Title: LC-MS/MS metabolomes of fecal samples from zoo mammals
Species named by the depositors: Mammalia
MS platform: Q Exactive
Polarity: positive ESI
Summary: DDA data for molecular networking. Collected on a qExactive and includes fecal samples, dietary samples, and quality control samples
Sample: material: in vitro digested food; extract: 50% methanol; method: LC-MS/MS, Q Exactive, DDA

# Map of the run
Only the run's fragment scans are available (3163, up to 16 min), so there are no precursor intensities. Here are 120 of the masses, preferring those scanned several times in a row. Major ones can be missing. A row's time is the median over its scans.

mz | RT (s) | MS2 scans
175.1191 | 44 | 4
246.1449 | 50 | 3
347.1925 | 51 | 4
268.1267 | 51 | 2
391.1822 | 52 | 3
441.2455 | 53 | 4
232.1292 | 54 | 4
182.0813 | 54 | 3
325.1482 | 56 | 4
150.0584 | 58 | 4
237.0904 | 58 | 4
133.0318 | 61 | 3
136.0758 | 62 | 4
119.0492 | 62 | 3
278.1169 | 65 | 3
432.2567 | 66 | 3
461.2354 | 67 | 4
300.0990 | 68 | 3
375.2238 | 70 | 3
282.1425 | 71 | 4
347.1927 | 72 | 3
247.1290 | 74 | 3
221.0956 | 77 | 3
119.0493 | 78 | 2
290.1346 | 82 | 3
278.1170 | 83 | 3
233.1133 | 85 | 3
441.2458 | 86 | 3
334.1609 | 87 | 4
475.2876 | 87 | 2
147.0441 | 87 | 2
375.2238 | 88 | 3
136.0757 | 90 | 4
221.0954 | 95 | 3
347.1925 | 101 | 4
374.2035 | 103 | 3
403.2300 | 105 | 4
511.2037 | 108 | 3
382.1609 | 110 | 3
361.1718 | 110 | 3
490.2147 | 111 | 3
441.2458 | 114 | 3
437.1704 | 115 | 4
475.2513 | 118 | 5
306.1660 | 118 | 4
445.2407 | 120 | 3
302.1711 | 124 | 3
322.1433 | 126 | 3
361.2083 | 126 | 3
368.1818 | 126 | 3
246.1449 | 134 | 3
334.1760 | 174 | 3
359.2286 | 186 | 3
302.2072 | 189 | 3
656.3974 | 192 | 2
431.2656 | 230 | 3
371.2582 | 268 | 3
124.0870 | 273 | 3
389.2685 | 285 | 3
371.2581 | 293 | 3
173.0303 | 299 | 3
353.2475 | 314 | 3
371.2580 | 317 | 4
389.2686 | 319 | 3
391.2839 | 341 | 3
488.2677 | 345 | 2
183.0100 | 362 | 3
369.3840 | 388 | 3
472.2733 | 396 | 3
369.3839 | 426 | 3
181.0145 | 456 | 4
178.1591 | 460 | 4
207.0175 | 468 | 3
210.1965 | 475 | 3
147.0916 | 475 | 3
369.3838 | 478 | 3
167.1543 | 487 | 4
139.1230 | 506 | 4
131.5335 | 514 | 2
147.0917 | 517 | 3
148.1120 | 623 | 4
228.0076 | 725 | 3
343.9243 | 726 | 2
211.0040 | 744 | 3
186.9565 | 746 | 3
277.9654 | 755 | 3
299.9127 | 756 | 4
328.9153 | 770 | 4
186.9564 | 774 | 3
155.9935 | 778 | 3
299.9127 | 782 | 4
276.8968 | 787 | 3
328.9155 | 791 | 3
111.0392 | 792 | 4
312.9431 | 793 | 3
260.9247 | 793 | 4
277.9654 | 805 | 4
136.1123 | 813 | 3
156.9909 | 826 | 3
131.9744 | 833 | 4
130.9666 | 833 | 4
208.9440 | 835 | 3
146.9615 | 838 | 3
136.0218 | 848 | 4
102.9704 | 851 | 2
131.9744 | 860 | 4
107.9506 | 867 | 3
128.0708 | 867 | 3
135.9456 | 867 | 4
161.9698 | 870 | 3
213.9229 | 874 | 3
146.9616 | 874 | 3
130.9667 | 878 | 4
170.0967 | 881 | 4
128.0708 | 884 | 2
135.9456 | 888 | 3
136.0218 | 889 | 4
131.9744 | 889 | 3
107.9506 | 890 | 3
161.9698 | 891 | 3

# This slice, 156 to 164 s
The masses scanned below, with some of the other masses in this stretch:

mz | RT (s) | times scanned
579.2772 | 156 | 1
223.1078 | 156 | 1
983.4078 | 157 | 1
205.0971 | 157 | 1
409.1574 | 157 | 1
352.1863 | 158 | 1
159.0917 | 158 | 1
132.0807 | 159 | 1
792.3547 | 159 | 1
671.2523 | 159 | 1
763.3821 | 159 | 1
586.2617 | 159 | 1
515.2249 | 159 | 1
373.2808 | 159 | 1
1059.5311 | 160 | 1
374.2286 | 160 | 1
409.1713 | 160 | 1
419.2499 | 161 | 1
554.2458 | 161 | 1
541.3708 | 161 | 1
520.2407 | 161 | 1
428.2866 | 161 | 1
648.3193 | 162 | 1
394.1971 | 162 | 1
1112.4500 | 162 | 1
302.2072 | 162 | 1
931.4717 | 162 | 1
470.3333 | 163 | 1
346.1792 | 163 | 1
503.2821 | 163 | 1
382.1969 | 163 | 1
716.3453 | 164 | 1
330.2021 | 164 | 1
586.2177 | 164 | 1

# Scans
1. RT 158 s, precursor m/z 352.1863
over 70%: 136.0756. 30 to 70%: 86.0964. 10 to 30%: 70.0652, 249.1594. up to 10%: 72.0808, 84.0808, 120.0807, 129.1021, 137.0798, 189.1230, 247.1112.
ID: Tentatively Tyr-Leu-Gly, CC(C)CC(NC(=O)C(N)Cc1ccc(O)cc1)C(=O)NCC(=O)O or a related isomer (C17H25N3O5, [M+H]+).
Possible structures for C17H25N3O5 [M+H]+ (probability): Tyr-Leu-Gly, CC(C)CC(NC(=O)C(N)Cc1ccc(O)cc1)C(=O)NCC(=O)O: 40%; Tyr-Ile-Gly, CCC(C)C(NC(=O)C(N)Cc1ccc(O)cc1)C(=O)NCC(=O)O: 11%; something else: 49%
Peak assignments: 70.0652 C4H8N+; 72.0808 C4H10N+; 84.0808 C5H10N+; 86.0964 C5H12N+; 136.0756 C8H10NO+; 189.1230 C8H17N2O3+; 249.1594 C14H21N2O2+

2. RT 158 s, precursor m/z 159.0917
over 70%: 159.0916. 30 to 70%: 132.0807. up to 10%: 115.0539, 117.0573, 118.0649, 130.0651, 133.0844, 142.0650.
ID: Ion formula C10H11N2+; adduct and structure open.
Peak assignments: 118.0649 C8H8N+ (loss of C2H3N); 130.0651 C9H8N+ (loss of CH3N); 132.0807 C9H10N+ (loss of HCN); 142.0650 C10H8N+ (loss of NH3); 159.0916 C10H11N2+ precursor

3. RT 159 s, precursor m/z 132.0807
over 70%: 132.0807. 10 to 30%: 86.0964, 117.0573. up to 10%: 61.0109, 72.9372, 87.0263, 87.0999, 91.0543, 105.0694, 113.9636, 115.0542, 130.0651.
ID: Ion formula C9H10N+; adduct and structure open. This scan alone may not settle the call.

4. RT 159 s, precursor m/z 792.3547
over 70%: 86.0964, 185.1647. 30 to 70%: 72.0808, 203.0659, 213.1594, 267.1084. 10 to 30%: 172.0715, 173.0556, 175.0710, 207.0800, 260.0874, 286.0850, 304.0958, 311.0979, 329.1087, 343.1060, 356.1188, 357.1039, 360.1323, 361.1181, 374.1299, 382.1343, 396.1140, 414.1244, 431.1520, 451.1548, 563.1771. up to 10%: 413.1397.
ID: Fragments with one fitting formula: 173.0556 C6H9N2O4+, 172.0715 C6H10N3O3+, 86.0964 C5H12N+, 72.0808 C4H10N+. No formula scored well. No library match.

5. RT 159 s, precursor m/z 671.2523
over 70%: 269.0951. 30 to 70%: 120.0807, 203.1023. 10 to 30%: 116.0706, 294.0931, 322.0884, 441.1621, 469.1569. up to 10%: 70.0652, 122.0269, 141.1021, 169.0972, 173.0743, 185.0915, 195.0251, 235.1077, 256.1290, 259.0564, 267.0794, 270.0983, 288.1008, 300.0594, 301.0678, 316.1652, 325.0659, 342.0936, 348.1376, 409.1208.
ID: Best ion formula, uncertain: C27H39N6O14+. This ion alone may not settle the call.
Peak assignments: 70.0652 C4H8N+; 116.0706 C5H10NO2+; 120.0807 C8H10N+; 141.1021 C7H13N2O+; 169.0972 C8H13N2O2+; 185.0915 C8H13N2O3+; 203.1023 C8H15N2O4+; 235.1077 C12H15N2O3+; 256.1290 C11H18N3O4+; 294.0931 C9H16N3O8+; 301.0678 C12H9N6O4+; 316.1652 C17H22N3O3+; 322.0884 C10H16N3O9+; 325.0659 C13H13N2O8+; 342.0936 C13H16N3O8+; 409.1208 C13H21N4O11+; 441.1621 C18H25N4O9+; 469.1569 C19H25N4O10+

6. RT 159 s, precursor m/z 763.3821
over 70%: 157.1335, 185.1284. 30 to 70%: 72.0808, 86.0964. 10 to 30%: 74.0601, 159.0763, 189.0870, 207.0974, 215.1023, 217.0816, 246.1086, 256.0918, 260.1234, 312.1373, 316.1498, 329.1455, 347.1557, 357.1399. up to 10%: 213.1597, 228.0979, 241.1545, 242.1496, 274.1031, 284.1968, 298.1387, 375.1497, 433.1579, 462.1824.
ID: C31H55N8O14+; most likely C31H54N8O14 as [M+H]+. No structure assigned. Class: Polypeptides.
Peak assignments: 72.0808 C4H10N+; 74.0601 C3H8NO+; 86.0964 C5H12N+; 157.1335 C8H17N2O+; 159.0763 C6H11N2O3+; 185.1284 C9H17N2O2+; 189.0870 C7H13N2O4+; 207.0974 C7H15N2O5+; 213.1597 C11H21N2O2+; 215.1023 C9H15N2O4+; 217.0816 C8H13N2O5+; 228.0979 C9H14N3O4+; 241.1545 C12H21N2O3+; 242.1496 C11H20N3O3+; 246.1086 C9H16N3O5+; 260.1234 C10H18N3O5+; 274.1031 C10H16N3O6+; 284.1968 C14H26N3O3+; 316.1498 C13H22N3O6+; 329.1455 C13H21N4O6+

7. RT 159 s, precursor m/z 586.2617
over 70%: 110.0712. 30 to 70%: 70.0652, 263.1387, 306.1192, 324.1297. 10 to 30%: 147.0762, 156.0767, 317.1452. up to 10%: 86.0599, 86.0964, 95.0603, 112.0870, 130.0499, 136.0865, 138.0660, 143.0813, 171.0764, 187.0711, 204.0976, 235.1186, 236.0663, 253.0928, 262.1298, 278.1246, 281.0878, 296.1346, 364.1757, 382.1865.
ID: C27H36N7O8+; most likely C27H35N7O8 as [M+H]+. No structure assigned. Class: Polypeptides.
Possible structures for C27H35N7O8 [M+H]+ (probability): CC(N)C(=O)NC(CC(=O)O)C(=O)NC(Cc1cnc[nH]1)C(=O)N1CCCC1C(=O)NC(Cc1ccccc1)C(=O)O (in silico): 23%; something else: 77%
Peak assignments: 70.0652 C4H8N+; 86.0964 C5H12N+; 110.0712 C5H8N3+; 112.0870 C5H10N3+; 147.0762 C5H11N2O3+; 156.0767 C6H10N3O2+; 171.0764 C7H11N2O3+; 204.0976 C7H14N3O4+; 235.1186 C11H15N4O2+; 263.1387 C14H19N2O3+; 278.1246 C12H16N5O3+; 281.0878 C11H13N4O5+; 317.1452 C12H21N4O6+; 324.1297 C13H18N5O5+

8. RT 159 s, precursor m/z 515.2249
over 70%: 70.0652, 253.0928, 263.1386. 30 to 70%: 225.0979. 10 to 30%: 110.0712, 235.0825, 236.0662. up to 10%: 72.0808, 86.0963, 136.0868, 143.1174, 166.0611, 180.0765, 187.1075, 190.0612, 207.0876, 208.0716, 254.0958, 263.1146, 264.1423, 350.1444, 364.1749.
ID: Fragments with one fitting formula: 110.0712 C5H8N3+, 70.0652 C4H8N+. Tentative formulas, best first: C24H31N6O7+ 0.26. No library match.

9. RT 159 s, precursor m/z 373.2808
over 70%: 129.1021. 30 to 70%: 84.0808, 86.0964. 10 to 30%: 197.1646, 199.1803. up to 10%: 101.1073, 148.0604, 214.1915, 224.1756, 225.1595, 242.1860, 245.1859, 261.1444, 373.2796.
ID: C18H37N4O4+; most likely C18H36N4O4 as [M+H]+. No structure assigned. Class: Polypeptides.
Possible structures for C18H36N4O4 [M+H]+ (probability): Lys-Leu-Leu, CC(C)CC(NC(=O)C(CC(C)C)NC(=O)C(N)CCCCN)C(=O)O: 8%; Lys-Leu-Ile, CCC(C)C(NC(=O)C(CC(C)C)NC(=O)C(N)CCCCN)C(=O)O: 4%; Lys-Ile-Leu, CCC(C)C(NC(=O)C(N)CCCCN)C(=O)NC(CC(C)C)C(=O)O: 4%; Lys-Ile-Ile, CCC(C)C(NC(=O)C(NC(=O)C(N)CCCCN)C(C)CC)C(=O)O: 4%; something else: 80%
Peak assignments: 84.0808 C5H10N+; 86.0964 C5H12N+; 101.1073 C5H13N2+; 129.1021 C6H13N2O+; 197.1646 C11H21N2O+; 199.1803 C11H23N2O+; 242.1860 C12H24N3O2+; 373.2796 C18H37N4O4+ precursor

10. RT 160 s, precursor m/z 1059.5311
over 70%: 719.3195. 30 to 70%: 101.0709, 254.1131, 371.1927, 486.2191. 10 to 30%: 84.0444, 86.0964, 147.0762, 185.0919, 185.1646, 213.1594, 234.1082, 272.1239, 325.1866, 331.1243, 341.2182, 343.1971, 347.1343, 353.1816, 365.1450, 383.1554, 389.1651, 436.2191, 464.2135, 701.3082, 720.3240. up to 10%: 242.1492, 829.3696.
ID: Fragments with one fitting formula: 147.0762 C5H11N2O3+, 101.0709 C4H9N2O+, 86.0964 C5H12N+, 84.0444 C4H6NO+. No formula scored well. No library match.

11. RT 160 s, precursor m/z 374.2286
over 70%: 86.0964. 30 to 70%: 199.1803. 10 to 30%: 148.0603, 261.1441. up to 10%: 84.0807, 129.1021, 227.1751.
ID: Tentatively Ile-Ile-Glu, CCC(C)C(N)C(=O)NC(C(=O)NC(CCC(=O)O)C(=O)O)C(C)CC or a related isomer (C17H31N3O6, [M+H]+).
Possible structures for C17H31N3O6 [M+H]+ (probability): Ile-Ile-Glu, CCC(C)C(N)C(=O)NC(C(=O)NC(CCC(=O)O)C(=O)O)C(C)CC: 17%; Leu-Leu-Glu, CC(C)CC(N)C(=O)NC(CC(C)C)C(=O)NC(CCC(=O)O)C(=O)O: 10%; Ile-Leu-Glu, CCC(C)C(N)C(=O)NC(CC(C)C)C(=O)NC(CCC(=O)O)C(=O)O: 7%; Leu-Ile-Glu, CCC(C)C(NC(=O)C(N)CC(C)C)C(=O)NC(CCC(=O)O)C(=O)O: 5%; something else: 61%
Peak assignments: 86.0964 C5H12N+; 129.1021 C6H13N2O+; 148.0603 C5H10NO4+; 199.1803 C11H23N2O+; 261.1441 C11H21N2O5+

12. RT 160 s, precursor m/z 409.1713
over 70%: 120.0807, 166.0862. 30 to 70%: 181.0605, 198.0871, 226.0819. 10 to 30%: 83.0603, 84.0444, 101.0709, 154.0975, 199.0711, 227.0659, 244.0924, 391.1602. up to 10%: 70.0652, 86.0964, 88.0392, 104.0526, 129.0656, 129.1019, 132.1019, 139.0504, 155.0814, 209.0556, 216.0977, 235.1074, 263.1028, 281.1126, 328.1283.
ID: Tentatively Gln-Asp-Phe, NC(=O)CCC(N)C(=O)NC(CC(=O)O)C(=O)NC(Cc1ccccc1)C(=O)O or a related isomer (C18H24N4O7, [M+H]+). Class: Polypeptides.
Peak assignments: 70.0652 C4H8N+; 83.0603 C4H7N2+; 84.0444 C4H6NO+; 86.0964 C5H12N+; 88.0392 C3H6NO2+; 101.0709 C4H9N2O+; 120.0807 C8H10N+; 129.0656 C5H9N2O2+; 154.0975 C7H12N3O+; 155.0814 C7H11N2O2+; 166.0862 C9H12NO2+; 181.0605 C8H9N2O3+; 198.0871 C8H12N3O3+; 199.0711 C8H11N2O4+; 209.0556 C9H9N2O4+; 216.0977 C8H14N3O4+; 226.0819 C9H12N3O4+; 227.0659 C9H11N2O5+; 235.1074 C12H15N2O3+; 244.0924 C9H14N3O5+; 281.1126 C13H17N2O5+; 328.1283 C17H18N3O4+; 391.1602 C18H23N4O6+ (loss of H2O)

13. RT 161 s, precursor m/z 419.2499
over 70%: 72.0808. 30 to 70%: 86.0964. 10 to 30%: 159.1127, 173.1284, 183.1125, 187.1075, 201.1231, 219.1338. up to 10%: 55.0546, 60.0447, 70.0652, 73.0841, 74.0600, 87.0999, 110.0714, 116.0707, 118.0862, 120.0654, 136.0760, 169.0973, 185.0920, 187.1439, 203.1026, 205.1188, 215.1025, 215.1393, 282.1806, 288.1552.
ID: C18H35N4O7+; most likely C18H34N4O7 as [M+H]+. No structure assigned.
Peak assignments: 70.0652 C4H8N+; 72.0808 C4H10N+; 86.0964 C5H12N+; 120.0654 C4H10NO3+; 159.1127 C7H15N2O2+; 173.1284 C8H17N2O2+; 183.1125 C9H15N2O2+; 187.1075 C8H15N2O3+; 201.1231 C9H17N2O3+; 205.1188 C8H17N2O4+; 219.1338 C9H19N2O4+; 288.1552 C12H22N3O5+

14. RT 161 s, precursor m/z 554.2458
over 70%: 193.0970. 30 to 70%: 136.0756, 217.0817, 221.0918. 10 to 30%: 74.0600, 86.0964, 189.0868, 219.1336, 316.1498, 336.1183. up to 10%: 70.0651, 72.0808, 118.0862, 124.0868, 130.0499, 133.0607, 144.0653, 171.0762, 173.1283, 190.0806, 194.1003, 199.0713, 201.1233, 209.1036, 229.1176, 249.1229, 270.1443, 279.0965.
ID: C24H36N5O10+; most likely C24H35N5O10 as [M+H]+. No structure assigned. Class: Polypeptides.
Possible structures for C24H35N5O10 [M+H]+ (probability): CC(C)C(NC(=O)C(NC(=O)C(CC(=O)O)NC(=O)C(Cc1ccc(O)cc1)NC(=O)CN)C(C)O)C(=O)O (in silico): 19%; something else: 81%
Peak assignments: 70.0651 C4H8N+; 72.0808 C4H10N+; 74.0600 C3H8NO+; 86.0964 C5H12N+; 118.0862 C5H12NO2+; 124.0868 C6H10N3+; 130.0499 C5H8NO3+; 133.0607 C4H9N2O3+; 136.0756 C8H10NO+; 144.0653 C6H10NO3+; 171.0762 C7H11N2O3+; 173.1283 C8H17N2O2+; 189.0868 C7H13N2O4+; 193.0970 C10H13N2O2+; 199.0713 C8H11N2O4+; 201.1233 C9H17N2O3+; 217.0817 C8H13N2O5+; 219.1336 C9H19N2O4+; 221.0918 C11H13N2O3+; 229.1176 C10H17N2O4+; 270.1443 C12H20N3O4+; 316.1498 C13H22N3O6+; 336.1183 C15H18N3O6+

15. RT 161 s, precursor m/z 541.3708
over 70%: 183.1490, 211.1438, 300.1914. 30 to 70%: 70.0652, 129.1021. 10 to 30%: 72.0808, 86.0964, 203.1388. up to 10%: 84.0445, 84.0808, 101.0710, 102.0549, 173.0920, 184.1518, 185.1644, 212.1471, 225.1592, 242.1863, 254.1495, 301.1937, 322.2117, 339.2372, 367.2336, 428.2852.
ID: C26H49N6O6+; most likely C26H48N6O6 as [M+H]+. No structure assigned.
Peak assignments: 70.0652 C4H8N+; 72.0808 C4H10N+; 84.0808 C5H10N+; 86.0964 C5H12N+; 101.0710 C4H9N2O+; 129.1021 C6H13N2O+; 183.1490 C10H19N2O+; 203.1388 C9H19N2O3+; 211.1438 C11H19N2O2+; 254.1495 C12H20N3O3+; 300.1914 C14H26N3O4+; 367.2336 C18H31N4O4+

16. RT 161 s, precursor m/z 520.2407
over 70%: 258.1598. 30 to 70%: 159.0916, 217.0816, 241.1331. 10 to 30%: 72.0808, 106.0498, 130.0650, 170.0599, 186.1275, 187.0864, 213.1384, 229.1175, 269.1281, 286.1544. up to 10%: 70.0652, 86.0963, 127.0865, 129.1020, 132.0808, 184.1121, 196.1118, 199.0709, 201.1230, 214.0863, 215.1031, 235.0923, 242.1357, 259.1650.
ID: Best ion formula, uncertain: C24H34N5O8+. Class: Polypeptides.
Peak assignments: 70.0652 C4H8N+; 72.0808 C4H10N+; 86.0963 C5H12N+; 106.0498 C3H8NO3+; 127.0865 C6H11N2O+; 130.0650 C9H8N+; 132.0808 C9H10N+; 159.0916 C10H11N2+; 170.0599 C11H8NO+; 186.1275 C13H16N+; 187.0864 C11H11N2O+; 196.1118 C14H14N+; 199.0709 C8H11N2O4+; 201.1230 C9H17N2O3+; 213.1384 C14H17N2+; 214.0863 C13H12NO2+; 217.0816 C8H13N2O5+; 229.1175 C10H17N2O4+; 241.1331 C15H17N2O+; 258.1598 C15H20N3O+; 269.1281 C16H17N2O2+; 286.1544 C16H20N3O2+

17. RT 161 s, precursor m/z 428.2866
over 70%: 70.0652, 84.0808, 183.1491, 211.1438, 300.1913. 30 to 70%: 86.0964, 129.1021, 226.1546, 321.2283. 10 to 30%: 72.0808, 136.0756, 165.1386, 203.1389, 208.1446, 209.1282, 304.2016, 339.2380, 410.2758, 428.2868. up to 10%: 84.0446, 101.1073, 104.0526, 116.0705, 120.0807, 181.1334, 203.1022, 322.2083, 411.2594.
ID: C20H38N5O5+; most likely C20H37N5O5 as [M+H]+. No structure assigned. Class: Polypeptides.
Possible structures for C20H37N5O5 [M+H]+ (probability): CC(C)CC(NC(=O)C1CCCN1C(=O)C(N)CCCCN)C(=O)NC(C)C(=O)O (in silico): 14%; CCC(C)C(NC(=O)C1CCCN1C(=O)C(N)CCCCN)C(=O)NC(C)C(=O)O (in silico): 10%; something else: 76%
Peak assignments: 70.0652 C4H8N+; 72.0808 C4H10N+; 84.0446 C4H6NO+; 84.0808 C5H10N+; 86.0964 C5H12N+; 101.1073 C5H13N2+; 116.0705 C5H10NO2+; 120.0807 C8H10N+; 129.1021 C6H13N2O+; 136.0756 C8H10NO+; 165.1386 C10H17N2+; 181.1334 C10H17N2O+; 183.1491 C10H19N2O+; 203.1022 C8H15N2O4+; 203.1389 C9H19N2O3+; 208.1446 C11H18N3O+; 209.1282 C11H17N2O2+; 211.1438 C11H19N2O2+; 226.1546 C11H20N3O2+; 300.1913 C14H26N3O4+; 304.2016 C17H26N3O2+; 321.2283 C17H29N4O2+; 322.2083 C12H28N5O5+; 339.2380 C17H31N4O3+ (loss of C3H7NO2); 410.2758 C20H36N5O4+ (loss of H2O); 411.2594 C20H35N4O5+ (loss of NH3); 428.2868 C20H38N5O5+ precursor

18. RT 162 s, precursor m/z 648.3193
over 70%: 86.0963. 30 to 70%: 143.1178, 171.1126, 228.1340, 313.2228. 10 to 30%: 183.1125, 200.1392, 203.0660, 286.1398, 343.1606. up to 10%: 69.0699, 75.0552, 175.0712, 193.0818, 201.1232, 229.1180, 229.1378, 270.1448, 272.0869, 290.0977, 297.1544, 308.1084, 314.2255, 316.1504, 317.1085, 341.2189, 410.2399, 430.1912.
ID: Ion formula C26H46N7O12+; adduct and structure open. Class: Polypeptides.
Peak assignments: 86.0963 C5H12N+; 143.1178 C7H15N2O+; 171.1126 C8H15N2O2+; 175.0712 C6H11N2O4+; 183.1125 C9H15N2O2+; 193.0818 C6H13N2O5+; 200.1392 C9H18N3O2+; 203.0660 C7H11N2O5+; 228.1340 C10H18N3O3+; 229.1180 C10H17N2O4+; 272.0869 C10H14N3O6+; 286.1398 C12H20N3O5+; 290.0977 C10H16N3O7+; 297.1544 C12H25O8+; 313.2228 C15H29N4O3+

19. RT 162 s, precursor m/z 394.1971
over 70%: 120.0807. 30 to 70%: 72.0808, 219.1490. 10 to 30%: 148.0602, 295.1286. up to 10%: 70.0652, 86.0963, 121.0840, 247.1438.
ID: C19H28N3O6+; most likely C19H27N3O6 as [M+H]+. No structure assigned.
Possible structures for C19H27N3O6 [M+H]+ (probability): Phe-Val-Glu, CC(C)C(NC(=O)C(N)Cc1ccccc1)C(=O)NC(CCC(=O)O)C(=O)O: 23%; Val-Phe-Glu, CC(C)C(N)C(=O)NC(Cc1ccccc1)C(=O)NC(CCC(=O)O)C(=O)O: 5%; something else: 72%
Peak assignments: 72.0808 C4H10N+; 86.0963 C5H12N+; 120.0807 C8H10N+; 148.0602 C5H10NO4+; 219.1490 C13H19N2O+; 295.1286 C14H19N2O5+ (loss of C5H9NO)

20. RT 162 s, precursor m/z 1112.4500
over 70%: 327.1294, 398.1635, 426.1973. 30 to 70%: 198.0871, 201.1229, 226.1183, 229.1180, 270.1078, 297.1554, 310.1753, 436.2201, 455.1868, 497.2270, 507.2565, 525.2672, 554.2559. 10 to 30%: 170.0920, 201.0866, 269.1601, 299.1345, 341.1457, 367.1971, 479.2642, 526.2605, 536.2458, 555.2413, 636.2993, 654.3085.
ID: Fragments with one fitting formula: 170.0920 C7H12N3O2+. No formula scored well. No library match.

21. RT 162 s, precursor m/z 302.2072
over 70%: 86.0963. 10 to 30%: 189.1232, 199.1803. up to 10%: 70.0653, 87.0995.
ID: C14H28N3O4+; most likely C14H27N3O4 as [M+H]+. No structure assigned.
Peak assignments: 86.0963 C5H12N+; 189.1232 C8H17N2O3+; 199.1803 C11H23N2O+

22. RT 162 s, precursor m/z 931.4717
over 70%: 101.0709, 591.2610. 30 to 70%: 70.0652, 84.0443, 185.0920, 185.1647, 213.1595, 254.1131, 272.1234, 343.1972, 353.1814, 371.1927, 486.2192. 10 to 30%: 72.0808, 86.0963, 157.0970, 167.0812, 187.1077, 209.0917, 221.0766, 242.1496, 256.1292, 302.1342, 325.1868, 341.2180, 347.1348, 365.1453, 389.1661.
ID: Fragments with one fitting formula: 167.0812 C8H11N2O2+, 157.0970 C7H13N2O2+, 101.0709 C4H9N2O+, 86.0963 C5H12N+, 84.0443 C4H6NO+, 72.0808 C4H10N+, 70.0652 C4H8N+. No formula scored well. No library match.

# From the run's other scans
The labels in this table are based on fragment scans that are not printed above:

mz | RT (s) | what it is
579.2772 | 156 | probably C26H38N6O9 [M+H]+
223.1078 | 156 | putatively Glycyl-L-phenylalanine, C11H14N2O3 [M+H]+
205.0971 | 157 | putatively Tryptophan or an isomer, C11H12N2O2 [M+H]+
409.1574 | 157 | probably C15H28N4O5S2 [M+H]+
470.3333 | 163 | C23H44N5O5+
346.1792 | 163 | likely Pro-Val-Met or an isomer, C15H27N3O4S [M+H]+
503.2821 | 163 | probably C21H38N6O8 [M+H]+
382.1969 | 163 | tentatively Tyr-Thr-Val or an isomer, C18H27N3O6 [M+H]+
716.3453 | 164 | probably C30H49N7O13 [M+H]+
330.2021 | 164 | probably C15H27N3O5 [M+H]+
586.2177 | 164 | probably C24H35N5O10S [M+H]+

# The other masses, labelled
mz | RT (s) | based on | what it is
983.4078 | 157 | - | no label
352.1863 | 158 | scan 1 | tentatively Tyr-Leu-Gly or an isomer, C17H25N3O5 [M+H]+
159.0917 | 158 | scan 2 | C10H11N2+
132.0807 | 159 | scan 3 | probably C9H10N+
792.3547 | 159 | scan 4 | no label
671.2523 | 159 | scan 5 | tentatively C27H39N6O14+
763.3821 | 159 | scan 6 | probably C31H54N8O14 [M+H]+
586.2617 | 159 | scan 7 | probably C27H35N7O8 [M+H]+
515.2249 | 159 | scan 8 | no label
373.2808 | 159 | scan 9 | probably C18H36N4O4 [M+H]+
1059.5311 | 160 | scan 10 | no label
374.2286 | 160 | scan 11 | tentatively Ile-Ile-Glu or an isomer, C17H31N3O6 [M+H]+
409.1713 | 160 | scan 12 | tentatively Gln-Asp-Phe or an isomer, C18H24N4O7 [M+H]+
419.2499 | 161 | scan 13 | probably C18H34N4O7 [M+H]+
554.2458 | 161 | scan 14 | probably C24H35N5O10 [M+H]+
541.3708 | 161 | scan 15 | probably C26H48N6O6 [M+H]+
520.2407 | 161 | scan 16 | tentatively C24H34N5O8+
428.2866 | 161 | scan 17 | probably C20H37N5O5 [M+H]+
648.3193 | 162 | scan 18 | C26H46N7O12+
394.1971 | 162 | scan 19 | probably C19H27N3O6 [M+H]+
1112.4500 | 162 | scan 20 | no label
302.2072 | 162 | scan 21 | probably C14H27N3O4 [M+H]+
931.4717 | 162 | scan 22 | no label